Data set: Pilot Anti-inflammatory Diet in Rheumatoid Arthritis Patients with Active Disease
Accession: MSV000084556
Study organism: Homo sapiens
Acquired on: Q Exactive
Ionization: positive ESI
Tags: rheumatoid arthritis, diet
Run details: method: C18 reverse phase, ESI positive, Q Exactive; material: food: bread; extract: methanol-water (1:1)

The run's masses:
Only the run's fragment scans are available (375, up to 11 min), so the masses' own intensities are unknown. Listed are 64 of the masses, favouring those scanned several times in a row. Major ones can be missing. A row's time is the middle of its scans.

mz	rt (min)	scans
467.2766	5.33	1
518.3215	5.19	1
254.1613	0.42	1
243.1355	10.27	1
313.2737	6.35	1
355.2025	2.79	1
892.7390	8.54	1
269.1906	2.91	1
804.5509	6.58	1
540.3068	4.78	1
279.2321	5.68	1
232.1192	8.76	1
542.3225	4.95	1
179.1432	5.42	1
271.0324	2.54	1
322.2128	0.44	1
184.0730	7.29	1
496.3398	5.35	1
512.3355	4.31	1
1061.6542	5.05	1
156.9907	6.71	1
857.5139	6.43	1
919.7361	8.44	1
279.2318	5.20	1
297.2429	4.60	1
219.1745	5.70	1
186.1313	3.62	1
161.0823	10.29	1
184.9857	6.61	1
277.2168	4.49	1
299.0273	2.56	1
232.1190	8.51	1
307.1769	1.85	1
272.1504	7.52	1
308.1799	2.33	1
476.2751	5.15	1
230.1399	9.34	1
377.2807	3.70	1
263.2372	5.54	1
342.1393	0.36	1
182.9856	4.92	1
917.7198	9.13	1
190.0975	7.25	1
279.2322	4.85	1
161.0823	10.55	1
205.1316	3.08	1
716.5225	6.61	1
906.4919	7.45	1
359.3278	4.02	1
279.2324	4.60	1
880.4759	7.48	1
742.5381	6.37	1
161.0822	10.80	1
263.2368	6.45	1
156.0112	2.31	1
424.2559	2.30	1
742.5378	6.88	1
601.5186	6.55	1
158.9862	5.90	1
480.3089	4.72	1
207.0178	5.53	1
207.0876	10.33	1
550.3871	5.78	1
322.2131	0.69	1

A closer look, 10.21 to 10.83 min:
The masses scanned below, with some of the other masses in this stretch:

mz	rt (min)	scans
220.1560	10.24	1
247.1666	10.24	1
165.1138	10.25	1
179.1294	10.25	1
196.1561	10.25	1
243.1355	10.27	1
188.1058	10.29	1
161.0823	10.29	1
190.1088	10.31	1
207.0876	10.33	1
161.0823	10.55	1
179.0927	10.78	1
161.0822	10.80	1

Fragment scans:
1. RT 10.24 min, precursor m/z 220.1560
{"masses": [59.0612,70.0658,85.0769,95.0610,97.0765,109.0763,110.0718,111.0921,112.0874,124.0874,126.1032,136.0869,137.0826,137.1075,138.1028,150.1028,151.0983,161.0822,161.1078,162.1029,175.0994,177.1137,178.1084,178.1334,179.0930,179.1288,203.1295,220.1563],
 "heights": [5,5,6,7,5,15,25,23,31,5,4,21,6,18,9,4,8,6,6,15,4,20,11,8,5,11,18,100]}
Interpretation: Ion formula C11H18N5+; adduct and structure open. Another ion of the same compound would help confirm this. (p = 0.97).
Peak assignments:
  59.0612: C2H7N2+
  70.0658: C4H8N+
  85.0769: C4H9N2+
  95.0610: C5H7N2+
  97.0765: C5H9N2+
  109.0763: C6H9N2+
  110.0718: C5H8N3+
  111.0921: C6H11N2+
  112.0874: C5H10N3+
  124.0874: C6H10N3+ (loss of C5H8N2)
  126.1032: C6H12N3+ (loss of C5H6N2)
  136.0869: C7H10N3+ (loss of C4H8N2)
  137.0826: C6H9N4+ (loss of C5H9N)
  137.1075: C8H13N2+ (loss of C3H5N3)
  138.1028: C7H12N3+ (loss of C4H6N2)
  150.1028: C8H12N3+ (loss of C3H6N2)
  151.0983: C7H11N4+ (loss of C4H7N)
  161.0822: C8H9N4+ (loss of C3H9N)
  161.1078: C10H13N2+ (loss of CH5N3)
  162.1029: C9H12N3+ (loss of C2H6N2)
  178.1084: C8H12N5+ (loss of C3H6)
  179.1288: C9H15N4+ (loss of C2H3N)
  203.1295: C11H15N4+ (loss of NH3)
  220.1563: C11H18N5+ (precursor)

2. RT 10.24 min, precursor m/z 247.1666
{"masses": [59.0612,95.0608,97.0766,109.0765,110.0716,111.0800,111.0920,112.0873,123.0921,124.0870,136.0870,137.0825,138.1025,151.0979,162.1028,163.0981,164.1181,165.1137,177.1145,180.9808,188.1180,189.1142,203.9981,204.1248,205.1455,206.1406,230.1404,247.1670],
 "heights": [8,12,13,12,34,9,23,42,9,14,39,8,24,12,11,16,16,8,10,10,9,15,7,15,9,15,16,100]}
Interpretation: Ion formula C12H19N6+; adduct and structure open. Another ion of the same compound would help confirm this. (p = 0.95).
Peak assignments:
  59.0612: C2H7N2+
  95.0608: C5H7N2+
  97.0766: C5H9N2+
  109.0765: C6H9N2+
  110.0716: C5H8N3+
  111.0920: C6H11N2+
  112.0873: C5H10N3+
  123.0921: C7H11N2+
  124.0870: C6H10N3+
  136.0870: C7H10N3+
  137.0825: C6H9N4+
  138.1025: C7H12N3+
  151.0979: C7H11N4+ (loss of C5H8N2)
  162.1028: C9H12N3+ (loss of C3H7N3)
  163.0981: C8H11N4+ (loss of C4H8N2)
  164.1181: C9H14N3+ (loss of C3H5N3)
  165.1137: C8H13N4+ (loss of C4H6N2)
  188.1180: C11H14N3+ (loss of CH5N3)
  189.1142: C10H13N4+ (loss of C2H6N2)
  204.1248: C10H14N5+ (loss of C2H5N)
  205.1455: C11H17N4+ (loss of CH2N2)
  206.1406: C10H16N5+ (loss of C2H3N)
  230.1404: C12H16N5+ (loss of NH3)
  247.1670: C12H19N6+ (precursor)

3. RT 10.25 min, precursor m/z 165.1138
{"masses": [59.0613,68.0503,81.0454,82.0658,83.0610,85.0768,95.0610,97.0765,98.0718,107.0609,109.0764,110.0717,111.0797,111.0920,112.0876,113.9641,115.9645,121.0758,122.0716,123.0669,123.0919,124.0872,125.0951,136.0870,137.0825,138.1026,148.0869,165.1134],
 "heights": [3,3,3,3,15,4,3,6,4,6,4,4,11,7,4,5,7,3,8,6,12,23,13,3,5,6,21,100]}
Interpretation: Tentative composition C8H13N4+. (p = 0.85).
Peak assignments:
  59.0613: C2H7N2+
  68.0503: C4H6N+ (loss of C4H7N3)
  81.0454: C4H5N2+ (loss of C4H8N2)
  82.0658: C5H8N+ (loss of C3H5N3)
  83.0610: C4H7N2+ (loss of C4H6N2)
  85.0768: C4H9N2+ (loss of C4H4N2)
  95.0610: C5H7N2+ (loss of C3H6N2)
  97.0765: C5H9N2+ (loss of C3H4N2)
  98.0718: C4H8N3+ (loss of C4H5N)
  107.0609: C6H7N2+ (loss of C2H6N2)
  109.0764: C6H9N2+ (loss of C2H4N2)
  110.0717: C5H8N3+ (loss of C3H5N)
  111.0920: C6H11N2+ (loss of C2H2N2)
  112.0876: C5H10N3+ (loss of C3H3N)
  121.0758: C7H9N2+ (loss of CH4N2)
  122.0716: C6H8N3+ (loss of C2H5N)
  123.0669: C5H7N4+ (loss of C3H6)
  123.0919: C7H11N2+ (loss of CH2N2)
  124.0872: C6H10N3+ (loss of C2H3N)
  136.0870: C7H10N3+ (loss of CH3N)
  137.0825: C6H9N4+ (loss of C2H4)
  138.1026: C7H12N3+ (loss of HCN)
  148.0869: C8H10N3+ (loss of NH3)
  165.1134: C8H13N4+ (precursor)

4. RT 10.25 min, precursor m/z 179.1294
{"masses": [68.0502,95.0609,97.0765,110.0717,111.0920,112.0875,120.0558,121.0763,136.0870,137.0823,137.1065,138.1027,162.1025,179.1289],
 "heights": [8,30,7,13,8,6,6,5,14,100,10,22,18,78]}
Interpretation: Ion formula C9H15N4+; adduct and structure open. (p = 0.99).
Peak assignments:
  68.0502: C4H6N+
  95.0609: C5H7N2+ (loss of C4H8N2)
  97.0765: C5H9N2+ (loss of C4H6N2)
  110.0717: C5H8N3+ (loss of C4H7N)
  111.0920: C6H11N2+ (loss of C3H4N2)
  112.0875: C5H10N3+ (loss of C4H5N)
  120.0558: C6H6N3+ (loss of C3H9N)
  121.0763: C7H9N2+ (loss of C2H6N2)
  136.0870: C7H10N3+ (loss of C2H5N)
  137.0823: C6H9N4+ (loss of C3H6)
  138.1027: C7H12N3+ (loss of C2H3N)
  162.1025: C9H12N3+ (loss of NH3)
  179.1289: C9H15N4+ (precursor)

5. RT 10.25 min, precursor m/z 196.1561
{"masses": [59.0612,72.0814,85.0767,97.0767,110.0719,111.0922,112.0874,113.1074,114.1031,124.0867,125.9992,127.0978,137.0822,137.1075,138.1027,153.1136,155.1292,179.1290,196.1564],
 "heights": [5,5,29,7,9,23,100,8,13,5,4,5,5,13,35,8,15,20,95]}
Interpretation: Tentative composition C9H18N5+. (p = 0.73).
Peak assignments:
  59.0612: C2H7N2+
  72.0814: C4H10N+
  85.0767: C4H9N2+
  97.0767: C5H9N2+ (loss of C4H9N3)
  110.0719: C5H8N3+ (loss of C4H10N2)
  111.0922: C6H11N2+ (loss of C3H7N3)
  112.0874: C5H10N3+ (loss of C4H8N2)
  113.1074: C6H13N2+ (loss of C3H5N3)
  114.1031: C5H12N3+ (loss of C4H6N2)
  124.0867: C6H10N3+ (loss of C3H8N2)
  127.0978: C5H11N4+ (loss of C4H7N)
  137.0822: C6H9N4+ (loss of C3H9N)
  137.1075: C8H13N2+ (loss of CH5N3)
  138.1027: C7H12N3+ (loss of C2H6N2)
  153.1136: C7H13N4+ (loss of C2H5N)
  155.1292: C7H15N4+ (loss of C2H3N)
  179.1290: C9H15N4+ (loss of NH3)
  196.1564: C9H18N5+ (precursor)

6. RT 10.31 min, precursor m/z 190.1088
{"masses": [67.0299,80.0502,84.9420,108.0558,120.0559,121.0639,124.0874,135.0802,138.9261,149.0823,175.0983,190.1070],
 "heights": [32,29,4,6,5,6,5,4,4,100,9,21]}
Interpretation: Ion formula C9H12N5+; adduct and structure open. (p = 0.98).
Peak assignments:
  67.0299: C3H3N2+
  80.0502: C5H6N+
  108.0558: C5H6N3+ (loss of C4H6N2)
  120.0559: C6H6N3+ (loss of C3H6N2)
  124.0874: C6H10N3+ (loss of C3H2N2)
  149.0823: C7H9N4+ (loss of C2H3N)

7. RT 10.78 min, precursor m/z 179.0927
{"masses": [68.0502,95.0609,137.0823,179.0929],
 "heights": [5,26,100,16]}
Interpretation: Ion formula C8H11N4O+; adduct and structure open. (p = 1.00).
Peak assignments:
  68.0502: C4H6N+
  95.0609: C5H7N2+ (loss of C3H4N2O)
  137.0823: C6H9N4+ (loss of C2H2O)
  179.0929: C8H11N4O+ (precursor)

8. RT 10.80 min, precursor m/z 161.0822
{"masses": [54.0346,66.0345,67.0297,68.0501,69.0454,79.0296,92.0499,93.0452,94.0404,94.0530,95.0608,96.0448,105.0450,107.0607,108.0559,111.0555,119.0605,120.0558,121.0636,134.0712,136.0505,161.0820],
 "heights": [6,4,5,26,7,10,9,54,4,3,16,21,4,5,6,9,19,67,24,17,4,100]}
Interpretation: Ion formula C8H9N4+; adduct and structure open. (p = 1.00).
Peak assignments:
  54.0346: C3H4N+
  66.0345: C4H4N+ (loss of C4H5N3)
  67.0297: C3H3N2+ (loss of C5H6N2)
  68.0501: C4H6N+ (loss of C4H3N3)
  69.0454: C3H5N2+ (loss of C5H4N2)
  79.0296: C4H3N2+ (loss of C4H6N2)
  92.0499: C6H6N+ (loss of C2H3N3)
  93.0452: C5H5N2+ (loss of C3H4N2)
  94.0404: C4H4N3+ (loss of C4H5N)
  95.0608: C5H7N2+ (loss of C3H2N2)
  105.0450: C6H5N2+ (loss of C2H4N2)
  107.0607: C6H7N2+ (loss of C2H2N2)
  108.0559: C5H6N3+ (loss of C3H3N)
  119.0605: C7H7N2+ (loss of CH2N2)
  120.0558: C6H6N3+ (loss of C2H3N)
  121.0636: C6H7N3+•
  134.0712: C7H8N3+ (loss of HCN)
  161.0820: C8H9N4+ (precursor)

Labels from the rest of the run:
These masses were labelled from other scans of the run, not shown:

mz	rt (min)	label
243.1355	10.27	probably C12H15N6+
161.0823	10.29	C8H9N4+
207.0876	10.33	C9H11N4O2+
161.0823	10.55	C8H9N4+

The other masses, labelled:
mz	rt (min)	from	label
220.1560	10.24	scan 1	probably C11H18N5+
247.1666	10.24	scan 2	probably C12H19N6+
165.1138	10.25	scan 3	tentatively C8H13N4+
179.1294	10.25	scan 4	C9H15N4+
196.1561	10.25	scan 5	tentatively C9H18N5+
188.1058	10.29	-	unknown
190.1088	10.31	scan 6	C9H12N5+
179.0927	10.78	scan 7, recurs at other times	C8H11N4O+ (perhaps background, or a peak's tail)
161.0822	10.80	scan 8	C8H9N4+